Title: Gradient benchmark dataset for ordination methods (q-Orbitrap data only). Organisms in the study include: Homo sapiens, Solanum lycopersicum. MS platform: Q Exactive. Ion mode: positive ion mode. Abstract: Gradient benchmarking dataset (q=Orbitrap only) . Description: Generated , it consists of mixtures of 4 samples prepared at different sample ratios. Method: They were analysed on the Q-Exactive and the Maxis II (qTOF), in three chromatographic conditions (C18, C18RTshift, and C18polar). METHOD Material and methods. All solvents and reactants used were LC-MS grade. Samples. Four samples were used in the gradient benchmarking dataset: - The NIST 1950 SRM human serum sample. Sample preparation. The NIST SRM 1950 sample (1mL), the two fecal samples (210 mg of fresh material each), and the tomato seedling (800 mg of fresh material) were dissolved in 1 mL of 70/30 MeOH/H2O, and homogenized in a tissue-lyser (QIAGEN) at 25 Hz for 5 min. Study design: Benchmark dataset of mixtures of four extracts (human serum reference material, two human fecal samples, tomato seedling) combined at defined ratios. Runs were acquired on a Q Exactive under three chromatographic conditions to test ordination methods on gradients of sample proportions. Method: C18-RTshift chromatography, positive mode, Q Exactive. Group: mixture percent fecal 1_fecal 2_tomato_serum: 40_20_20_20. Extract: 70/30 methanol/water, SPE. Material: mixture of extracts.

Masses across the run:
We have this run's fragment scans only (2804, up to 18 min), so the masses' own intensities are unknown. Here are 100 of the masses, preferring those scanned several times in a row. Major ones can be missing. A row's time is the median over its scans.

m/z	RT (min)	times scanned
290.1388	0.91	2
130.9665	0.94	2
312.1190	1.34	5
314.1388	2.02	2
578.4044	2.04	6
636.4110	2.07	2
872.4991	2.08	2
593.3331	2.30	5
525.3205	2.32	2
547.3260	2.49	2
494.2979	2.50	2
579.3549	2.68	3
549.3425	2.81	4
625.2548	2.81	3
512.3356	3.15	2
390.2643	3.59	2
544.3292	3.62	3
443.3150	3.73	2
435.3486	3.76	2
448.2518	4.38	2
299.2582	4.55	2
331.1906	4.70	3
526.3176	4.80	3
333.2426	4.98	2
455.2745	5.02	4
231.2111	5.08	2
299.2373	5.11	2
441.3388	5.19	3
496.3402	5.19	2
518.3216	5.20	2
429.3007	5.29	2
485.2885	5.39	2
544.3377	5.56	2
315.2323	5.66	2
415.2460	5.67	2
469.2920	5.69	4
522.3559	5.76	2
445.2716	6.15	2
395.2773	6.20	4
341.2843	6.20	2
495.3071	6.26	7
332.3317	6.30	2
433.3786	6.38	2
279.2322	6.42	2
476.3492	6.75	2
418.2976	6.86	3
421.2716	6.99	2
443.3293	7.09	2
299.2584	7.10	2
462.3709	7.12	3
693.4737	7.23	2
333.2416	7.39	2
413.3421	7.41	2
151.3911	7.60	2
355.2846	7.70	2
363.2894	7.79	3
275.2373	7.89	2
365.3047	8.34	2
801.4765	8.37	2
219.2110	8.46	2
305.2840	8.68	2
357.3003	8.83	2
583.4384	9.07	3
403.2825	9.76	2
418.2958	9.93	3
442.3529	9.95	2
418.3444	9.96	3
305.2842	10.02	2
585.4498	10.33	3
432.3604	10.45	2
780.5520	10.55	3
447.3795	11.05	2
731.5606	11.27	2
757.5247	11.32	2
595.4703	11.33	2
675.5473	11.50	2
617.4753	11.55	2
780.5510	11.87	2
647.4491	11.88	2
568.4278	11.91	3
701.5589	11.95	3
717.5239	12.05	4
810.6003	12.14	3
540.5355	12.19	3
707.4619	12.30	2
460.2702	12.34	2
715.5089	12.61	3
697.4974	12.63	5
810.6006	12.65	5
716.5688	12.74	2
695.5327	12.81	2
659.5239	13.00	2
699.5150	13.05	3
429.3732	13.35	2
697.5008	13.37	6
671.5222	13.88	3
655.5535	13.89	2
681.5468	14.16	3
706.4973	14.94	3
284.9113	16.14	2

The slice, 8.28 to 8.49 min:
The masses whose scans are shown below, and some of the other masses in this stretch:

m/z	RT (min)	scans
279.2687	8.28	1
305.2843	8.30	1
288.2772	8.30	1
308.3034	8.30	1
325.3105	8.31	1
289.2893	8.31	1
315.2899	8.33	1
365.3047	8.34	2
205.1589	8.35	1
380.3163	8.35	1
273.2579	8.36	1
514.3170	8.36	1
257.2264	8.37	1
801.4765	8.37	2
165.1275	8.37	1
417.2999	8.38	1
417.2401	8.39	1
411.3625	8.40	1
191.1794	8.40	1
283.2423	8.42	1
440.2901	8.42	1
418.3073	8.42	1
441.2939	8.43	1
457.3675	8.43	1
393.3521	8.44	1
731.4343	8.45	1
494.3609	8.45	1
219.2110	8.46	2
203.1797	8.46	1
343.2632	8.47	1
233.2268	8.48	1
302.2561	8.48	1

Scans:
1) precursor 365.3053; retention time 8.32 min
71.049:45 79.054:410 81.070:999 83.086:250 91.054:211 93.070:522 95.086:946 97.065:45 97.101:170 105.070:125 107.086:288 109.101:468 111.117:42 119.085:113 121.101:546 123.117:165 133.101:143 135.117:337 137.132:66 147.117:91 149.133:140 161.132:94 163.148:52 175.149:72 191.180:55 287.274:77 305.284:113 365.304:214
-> The ion is C23H41O3+. Confidence 1.00.
Fragment ions: 71.049 C4H7O+; 79.054 C6H7+; 81.070 C6H9+; 83.086 C6H11+; 91.054 C7H7+; 93.070 C7H9+; 95.086 C7H11+; 97.065 C6H9O+; 97.101 C7H13+; 105.070 C8H9+; 107.086 C8H11+; 109.101 C8H13+; 111.117 C8H15+; 119.085 C9H11+; 137.132 C10H17+; 147.117 C11H15+; 149.133 C11H17+; 161.132 C12H17+; 163.148 C12H19+; 175.149 C13H19+; 191.180 C14H23+; 287.274 C21H35+ loss of C2H6O3; 305.284 C21H37O+ loss of C2H4O2; 365.304 C23H41O3+ precursor

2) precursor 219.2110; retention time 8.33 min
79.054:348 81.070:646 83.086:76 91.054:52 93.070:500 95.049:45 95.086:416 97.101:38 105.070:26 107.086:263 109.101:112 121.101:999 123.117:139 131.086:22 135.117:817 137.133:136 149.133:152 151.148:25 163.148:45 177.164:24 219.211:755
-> The ion is C16H27+. Confidence 1.00.
Fragment ions: 79.054 C6H7+; 81.070 C6H9+; 83.086 C6H11+; 91.054 C7H7+; 93.070 C7H9+; 95.086 C7H11+; 107.086 C8H11+; 109.101 C8H13+; 137.133 C10H17+ loss of C6H10; 149.133 C11H17+ loss of C5H10; 163.148 C12H19+ loss of C4H8; 219.211 C16H27+ precursor

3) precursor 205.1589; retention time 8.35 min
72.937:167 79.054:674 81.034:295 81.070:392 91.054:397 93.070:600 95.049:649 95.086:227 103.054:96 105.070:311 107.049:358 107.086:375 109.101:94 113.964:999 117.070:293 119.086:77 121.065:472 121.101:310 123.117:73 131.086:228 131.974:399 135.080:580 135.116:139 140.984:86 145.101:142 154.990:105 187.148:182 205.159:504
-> The ion is C14H21O+. Confidence 0.99.
Fragment ions: 79.054 C6H7+; 81.034 C5H5O+; 81.070 C6H9+; 91.054 C7H7+; 93.070 C7H9+; 95.049 C6H7O+; 95.086 C7H11+; 103.054 C8H7+; 105.070 C8H9+; 107.049 C7H7O+ loss of C7H14; 107.086 C8H11+ loss of C6H10O; 109.101 C8H13+ loss of C6H8O; 117.070 C9H9+ loss of C5H12O; 119.086 C9H11+ loss of C5H10O; 121.065 C8H9O+ loss of C6H12; 131.086 C10H11+ loss of C4H10O; 135.080 C9H11O+ loss of C5H10; 145.101 C11H13+ loss of C3H8O; 187.148 C14H19+ loss of H2O; 205.159 C14H21O+ precursor

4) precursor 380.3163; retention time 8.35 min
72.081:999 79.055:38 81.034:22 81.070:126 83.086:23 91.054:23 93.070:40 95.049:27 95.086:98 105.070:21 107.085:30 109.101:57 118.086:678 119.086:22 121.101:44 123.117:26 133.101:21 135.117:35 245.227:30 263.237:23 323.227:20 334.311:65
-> C23H42NO3+; most likely C23H41NO3 as [M+H]+. No structure assigned. Confidence 0.95. Class: Carboxylic acids and derivatives.
Fragment ions: 72.081 C4H10N+; 81.070 C6H9+; 93.070 C7H9+; 95.086 C7H11+; 109.101 C8H13+; 118.086 C5H12NO2+; 334.311 C22H40NO+ loss of CH2O2

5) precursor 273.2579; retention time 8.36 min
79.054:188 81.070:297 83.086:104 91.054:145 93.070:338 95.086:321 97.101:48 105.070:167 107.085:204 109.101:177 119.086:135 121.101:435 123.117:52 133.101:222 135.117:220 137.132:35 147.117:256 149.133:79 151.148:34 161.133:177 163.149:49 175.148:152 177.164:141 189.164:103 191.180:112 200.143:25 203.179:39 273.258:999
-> The ion is C20H33+. Confidence 1.00.
Fragment ions: 79.054 C6H7+; 81.070 C6H9+; 83.086 C6H11+; 91.054 C7H7+; 93.070 C7H9+; 95.086 C7H11+; 97.101 C7H13+; 105.070 C8H9+; 107.085 C8H11+; 109.101 C8H13+; 119.086 C9H11+; 137.132 C10H17+; 147.117 C11H15+; 149.133 C11H17+; 151.148 C11H19+; 161.133 C12H17+; 163.149 C12H19+; 175.148 C13H19+ loss of C7H14; 177.164 C13H21+ loss of C7H12; 189.164 C14H21+ loss of C6H12; 191.180 C14H23+ loss of C6H10; 203.179 C15H23+ loss of C5H10; 273.258 C20H33+ precursor

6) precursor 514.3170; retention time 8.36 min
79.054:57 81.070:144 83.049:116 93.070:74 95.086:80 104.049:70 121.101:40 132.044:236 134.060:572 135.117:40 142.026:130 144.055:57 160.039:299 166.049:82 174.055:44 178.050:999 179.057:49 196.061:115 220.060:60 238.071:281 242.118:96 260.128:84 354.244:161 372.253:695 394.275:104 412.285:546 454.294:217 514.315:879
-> The ion is C30H44NO6+. Confidence 0.98.
Fragment ions: 79.054 C6H7+; 81.070 C6H9+; 83.049 C5H7O+; 93.070 C7H9+; 95.086 C7H11+; 104.049 C7H6N+; 132.044 C8H6NO+; 134.060 C8H8NO+; 142.026 C6H6O4+•; 160.039 C9H6NO2+; 166.049 C8H8NO3+; 174.055 C10H8NO2+; 178.050 C9H8NO3+; 196.061 C9H10NO4+; 220.060 C11H10NO4+; 238.071 C11H12NO5+; 242.118 C15H16NO2+; 260.128 C15H18NO3+; 354.244 C23H32NO2+; 372.253 C23H34NO3+; 394.275 C26H36NO2+; 412.285 C26H38NO3+; 454.294 C28H40NO4+ loss of C2H4O2; 514.315 C30H44NO6+ precursor

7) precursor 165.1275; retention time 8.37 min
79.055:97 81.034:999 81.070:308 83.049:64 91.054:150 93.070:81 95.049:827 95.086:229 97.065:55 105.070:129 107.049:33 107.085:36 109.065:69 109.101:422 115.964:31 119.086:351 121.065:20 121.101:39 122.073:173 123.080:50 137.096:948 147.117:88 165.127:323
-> The ion is C11H17O+. Confidence 1.00.
Fragment ions: 79.055 C6H7+ loss of C5H10O; 81.034 C5H5O+ loss of C6H12; 81.070 C6H9+ loss of C5H8O; 83.049 C5H7O+ loss of C6H10; 91.054 C7H7+ loss of C4H10O; 93.070 C7H9+ loss of C4H8O; 95.049 C6H7O+ loss of C5H10; 95.086 C7H11+ loss of C4H6O; 97.065 C6H9O+ loss of C5H8; 105.070 C8H9+ loss of C3H8O; 109.065 C7H9O+ loss of C4H8; 109.101 C8H13+ loss of C3H4O; 119.086 C9H11+ loss of C2H6O; 122.073 C8H10O+•; 123.080 C8H11O+ loss of C3H6; 137.096 C9H13O+ loss of C2H4; 147.117 C11H15+ loss of H2O; 165.127 C11H17O+ precursor

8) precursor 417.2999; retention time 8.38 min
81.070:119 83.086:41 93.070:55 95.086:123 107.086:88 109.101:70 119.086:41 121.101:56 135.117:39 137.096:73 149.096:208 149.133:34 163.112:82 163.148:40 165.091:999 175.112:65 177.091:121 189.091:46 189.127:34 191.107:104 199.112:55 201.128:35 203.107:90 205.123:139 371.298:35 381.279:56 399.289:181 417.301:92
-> The ion is C26H41O4+. Confidence 1.00.
Fragment ions: 81.070 C6H9+; 83.086 C6H11+; 93.070 C7H9+; 95.086 C7H11+; 107.086 C8H11+; 109.101 C8H13+; 119.086 C9H11+; 137.096 C9H13O+; 149.096 C10H13O+; 163.112 C11H15O+; 165.091 C10H13O2+; 175.112 C12H15O+; 177.091 C11H13O2+; 189.091 C12H13O2+; 191.107 C12H15O2+; 199.112 C14H15O+; 203.107 C13H15O2+; 205.123 C13H17O2+; 381.279 C26H37O2+ loss of 2 H2O; 399.289 C26H39O3+ loss of H2O; 417.301 C26H41O4+ precursor

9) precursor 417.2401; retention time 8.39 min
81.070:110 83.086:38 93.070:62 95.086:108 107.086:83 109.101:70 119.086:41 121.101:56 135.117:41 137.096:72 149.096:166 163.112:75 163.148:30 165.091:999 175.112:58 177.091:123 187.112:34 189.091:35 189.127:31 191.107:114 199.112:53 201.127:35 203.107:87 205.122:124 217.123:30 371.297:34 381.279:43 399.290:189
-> Low-mass fragments fit 165.091 C10H13O2+, 163.112 C11H15O+, 149.096 C10H13O+, 137.096 C9H13O+, 109.101 C8H13+, 107.086 C8H11+, 95.086 C7H11+, 93.070 C7H9+, 81.070 C6H9+. Formula candidates: C21H38O6P+ 0.43.

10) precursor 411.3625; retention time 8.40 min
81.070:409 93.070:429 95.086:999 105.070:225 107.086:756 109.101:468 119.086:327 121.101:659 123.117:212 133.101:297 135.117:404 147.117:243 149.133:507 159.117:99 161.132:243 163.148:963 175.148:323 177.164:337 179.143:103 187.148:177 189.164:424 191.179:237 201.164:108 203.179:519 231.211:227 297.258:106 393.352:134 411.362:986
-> Level 3: related to the [M+H-H2O]+ ion of Katonic acid methyl ester, COC(=O)C1(C)CCC2(C)CCC3(C)C(=CCC4C5(C)CCC(O)C(C)(C)C5CCC43C)C2C1, with -C2H2O (-42.0106 Da). That gives C29H47O+. Treat the relationship as a lead only.
Fragment ions: 81.070 C6H9+; 93.070 C7H9+; 95.086 C7H11+; 105.070 C8H9+; 107.086 C8H11+; 109.101 C8H13+; 119.086 C9H11+; 147.117 C11H15+; 149.133 C11H17+; 159.117 C12H15+; 161.132 C12H17+; 163.148 C12H19+; 175.148 C13H19+; 177.164 C13H21+; 187.148 C14H19+; 189.164 C14H21+; 191.179 C14H23+; 201.164 C15H21+; 203.179 C15H23+; 231.211 C17H27+; 393.352 C29H45+ loss of H2O; 411.362 C29H47O+ precursor

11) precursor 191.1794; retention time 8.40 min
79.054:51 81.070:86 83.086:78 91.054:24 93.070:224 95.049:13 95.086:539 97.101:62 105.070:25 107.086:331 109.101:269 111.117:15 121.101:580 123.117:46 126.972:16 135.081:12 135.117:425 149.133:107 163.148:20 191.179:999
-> The ion is C14H23+. Confidence 1.00.
Fragment ions: 79.054 C6H7+; 81.070 C6H9+; 83.086 C6H11+; 91.054 C7H7+; 93.070 C7H9+ loss of C7H14; 95.086 C7H11+ loss of C7H12; 97.101 C7H13+ loss of C7H10; 105.070 C8H9+ loss of C6H14; 107.086 C8H11+ loss of C6H12; 109.101 C8H13+ loss of C6H10; 149.133 C11H17+ loss of C3H6; 191.179 C14H23+ precursor

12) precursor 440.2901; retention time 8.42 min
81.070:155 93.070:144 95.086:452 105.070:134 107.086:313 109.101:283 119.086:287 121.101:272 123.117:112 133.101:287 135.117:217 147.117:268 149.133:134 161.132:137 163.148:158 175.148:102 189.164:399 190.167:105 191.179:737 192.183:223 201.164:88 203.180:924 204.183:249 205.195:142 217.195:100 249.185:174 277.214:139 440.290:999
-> Low-mass fragments fit 163.148 C12H19+, 161.132 C12H17+, 149.133 C11H17+, 147.117 C11H15+, 119.086 C9H11+, 109.101 C8H13+, 107.086 C8H11+, 105.070 C8H9+, 95.086 C7H11+, 93.070 C7H9+, 81.070 C6H9+.

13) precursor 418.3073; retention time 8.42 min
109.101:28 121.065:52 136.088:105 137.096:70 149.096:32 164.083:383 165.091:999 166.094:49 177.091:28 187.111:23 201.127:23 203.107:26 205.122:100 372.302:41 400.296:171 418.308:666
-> Formula C24H39N3O3 ([M+H]+), rings plus double bonds: 7. No structure assigned.
Fragment ions: 121.065 C8H9O+; 136.088 C9H12O+•; 137.096 C9H13O+; 164.083 C10H12O2+•; 165.091 C10H13O2+; 205.122 C13H17O2+; 372.302 C23H38N3O+ loss of CH2O2; 400.296 C24H38N3O2+ loss of H2O; 418.308 C24H40N3O3+ precursor

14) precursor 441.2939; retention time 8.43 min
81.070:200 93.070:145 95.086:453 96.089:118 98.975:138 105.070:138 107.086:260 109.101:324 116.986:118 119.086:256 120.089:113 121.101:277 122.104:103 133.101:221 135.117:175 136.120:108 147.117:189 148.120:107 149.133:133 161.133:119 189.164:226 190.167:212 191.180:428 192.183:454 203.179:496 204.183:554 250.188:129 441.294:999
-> Low-mass fragments fit 161.133 C12H17+, 149.133 C11H17+, 147.117 C11H15+, 119.086 C9H11+, 109.101 C8H13+, 107.086 C8H11+, 105.070 C8H9+, 95.086 C7H11+, 93.070 C7H9+, 81.070 C6H9+.

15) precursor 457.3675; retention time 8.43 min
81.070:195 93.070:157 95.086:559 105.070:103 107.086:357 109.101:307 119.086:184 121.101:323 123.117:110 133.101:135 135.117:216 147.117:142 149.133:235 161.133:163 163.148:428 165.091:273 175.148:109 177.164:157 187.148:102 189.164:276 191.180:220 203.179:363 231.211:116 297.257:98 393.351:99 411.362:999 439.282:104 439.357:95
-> C30H49O3+; most likely C30H48O3 as [M+H]+. No structure assigned. Confidence 0.96. Class: Prenol lipids.
Fragment ions: 81.070 C6H9+; 93.070 C7H9+; 95.086 C7H11+; 105.070 C8H9+; 107.086 C8H11+; 109.101 C8H13+; 119.086 C9H11+; 147.117 C11H15+; 149.133 C11H17+; 161.133 C12H17+; 163.148 C12H19+; 165.091 C10H13O2+; 175.148 C13H19+; 177.164 C13H21+; 187.148 C14H19+; 189.164 C14H21+; 191.180 C14H23+; 203.179 C15H23+; 231.211 C17H27+; 297.257 C22H33+; 393.351 C29H45+ loss of CH2O2 + H2O; 411.362 C29H47O+ loss of CH2O2; 439.357 C30H47O2+ loss of H2O

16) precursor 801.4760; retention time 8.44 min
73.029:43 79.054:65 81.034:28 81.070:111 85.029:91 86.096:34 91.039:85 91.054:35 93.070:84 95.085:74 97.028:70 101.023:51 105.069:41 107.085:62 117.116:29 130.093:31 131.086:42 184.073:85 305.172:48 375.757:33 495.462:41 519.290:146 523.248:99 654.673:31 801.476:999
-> Low-mass fragments fit 131.086 C10H11+, 107.085 C8H11+, 101.023 C4H5O3+, 97.028 C5H5O2+, 95.085 C7H11+, 93.070 C7H9+, 91.054 C7H7+, 91.039 C3H7O3+, 86.096 C5H12N+, 85.029 C4H5O2+, 81.070 C6H9+, 81.034 C5H5O+, 79.054 C6H7+, 73.029 C3H5O2+.

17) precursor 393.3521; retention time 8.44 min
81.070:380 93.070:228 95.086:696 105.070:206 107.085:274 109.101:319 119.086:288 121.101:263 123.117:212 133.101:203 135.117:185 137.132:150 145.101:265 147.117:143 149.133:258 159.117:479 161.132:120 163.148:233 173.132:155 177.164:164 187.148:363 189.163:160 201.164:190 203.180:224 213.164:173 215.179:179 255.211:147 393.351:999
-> The ion is C29H45+. Confidence 1.00.
Fragment ions: 81.070 C6H9+; 93.070 C7H9+; 95.086 C7H11+; 105.070 C8H9+; 107.085 C8H11+; 109.101 C8H13+; 119.086 C9H11+; 137.132 C10H17+; 145.101 C11H13+; 147.117 C11H15+; 149.133 C11H17+; 159.117 C12H15+; 161.132 C12H17+; 163.148 C12H19+; 173.132 C13H17+; 177.164 C13H21+; 187.148 C14H19+; 189.163 C14H21+; 201.164 C15H21+; 203.180 C15H23+; 213.164 C16H21+; 215.179 C16H23+; 255.211 C19H27+; 393.351 C29H45+ precursor

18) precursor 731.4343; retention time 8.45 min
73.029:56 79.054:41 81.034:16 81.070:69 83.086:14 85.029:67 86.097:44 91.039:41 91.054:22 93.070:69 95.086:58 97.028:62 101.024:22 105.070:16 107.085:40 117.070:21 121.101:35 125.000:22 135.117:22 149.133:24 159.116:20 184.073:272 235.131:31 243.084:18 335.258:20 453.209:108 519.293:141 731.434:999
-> Low-mass fragments fit 149.133 C11H17+, 117.070 C9H9+, 107.085 C8H11+, 105.070 C8H9+, 101.024 C4H5O3+, 97.028 C5H5O2+, 95.086 C7H11+, 93.070 C7H9+, 91.054 C7H7+, 91.039 C3H7O3+, 86.097 C5H12N+, 85.029 C4H5O2+, 83.086 C6H11+, 81.070 C6H9+, 81.034 C5H5O+, 79.054 C6H7+, 73.029 C3H5O2+.

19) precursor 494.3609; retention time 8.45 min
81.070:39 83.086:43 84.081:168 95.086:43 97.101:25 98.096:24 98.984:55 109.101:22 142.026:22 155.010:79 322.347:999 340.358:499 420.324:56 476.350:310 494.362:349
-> Level 3: C25H52NO6P | [M+H]+ | LPE O-20:1 or isomer. The chain is known only by its carbons and double bonds.
Fragment ions: 84.081 C5H10N+; 155.010 C3H8O5P+; 322.347 C22H44N+; 340.358 C22H46NO+; 494.362 C25H53NO6P+ precursor

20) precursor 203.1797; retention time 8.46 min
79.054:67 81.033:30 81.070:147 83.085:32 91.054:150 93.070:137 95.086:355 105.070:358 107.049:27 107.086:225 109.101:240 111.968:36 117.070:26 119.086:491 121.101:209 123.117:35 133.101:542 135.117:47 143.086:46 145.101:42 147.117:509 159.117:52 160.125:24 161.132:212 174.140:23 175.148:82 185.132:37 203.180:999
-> The ion is C15H23+. Confidence 1.00.
Fragment ions: 79.054 C6H7+; 81.070 C6H9+; 83.085 C6H11+; 91.054 C7H7+; 93.070 C7H9+; 95.086 C7H11+; 105.070 C8H9+ loss of C7H14; 107.086 C8H11+ loss of C7H12; 109.101 C8H13+ loss of C7H10; 117.070 C9H9+ loss of C6H14; 119.086 C9H11+ loss of C6H12; 145.101 C11H13+ loss of C4H10; 147.117 C11H15+ loss of C4H8; 159.117 C12H15+ loss of C3H8; 161.132 C12H17+ loss of C3H6; 175.148 C13H19+ loss of C2H4; 203.180 C15H23+ precursor

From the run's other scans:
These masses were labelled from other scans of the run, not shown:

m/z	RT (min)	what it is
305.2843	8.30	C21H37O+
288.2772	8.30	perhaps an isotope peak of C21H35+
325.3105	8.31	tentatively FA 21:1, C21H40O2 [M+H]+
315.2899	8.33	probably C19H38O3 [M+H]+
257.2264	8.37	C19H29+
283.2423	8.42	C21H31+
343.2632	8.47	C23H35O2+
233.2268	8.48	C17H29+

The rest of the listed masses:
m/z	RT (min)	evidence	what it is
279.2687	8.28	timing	probably [M+H-2H2O]+ of the molecule that gives 315.2899 (C19H38O3)
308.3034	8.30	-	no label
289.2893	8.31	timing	probably [M+H-2H2O]+ of the molecule that gives 325.3105 (tentatively FA 21:1)
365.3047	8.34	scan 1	C23H41O3+
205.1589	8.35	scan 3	C14H21O+
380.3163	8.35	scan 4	probably C23H41NO3 [M+H]+
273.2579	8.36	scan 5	C20H33+
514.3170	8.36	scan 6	C30H44NO6+
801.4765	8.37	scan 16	no label
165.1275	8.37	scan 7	C11H17O+
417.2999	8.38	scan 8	C26H41O4+
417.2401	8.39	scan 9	no label
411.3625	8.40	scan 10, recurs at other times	C29H47O+ (perhaps background, or a peak's tail)
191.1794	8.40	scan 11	C14H23+
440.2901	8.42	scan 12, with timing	probably [M+Na]+ of the molecule that gives 418.3073 (C24H39N3O3)
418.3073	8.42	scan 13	probably C24H39N3O3 [M+H]+
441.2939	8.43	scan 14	no label
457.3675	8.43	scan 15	probably C30H48O3 [M+H]+
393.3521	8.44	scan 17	C29H45+
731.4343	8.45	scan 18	no label
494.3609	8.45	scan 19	tentatively LPE O-20:1 or an isomer, C25H52NO6P [M+H]+
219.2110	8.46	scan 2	C16H27+
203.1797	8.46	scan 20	C15H23+
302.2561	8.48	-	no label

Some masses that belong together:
- At 8.31 min, 2 masses probably come from one molecule, tentatively FA 21:1 (C21H40O2): 325.3105 [M+H]+ and 289.2893 [M+H-2H2O]+.
- At 8.33 min, 2 masses probably come from one molecule, C19H38O3: 315.2899 [M+H]+ and 279.2687 [M+H-2H2O]+.
- At 8.42 min, 2 masses probably come from one molecule, C24H39N3O3: 418.3073 [M+H]+ and 440.2901 [M+Na]+.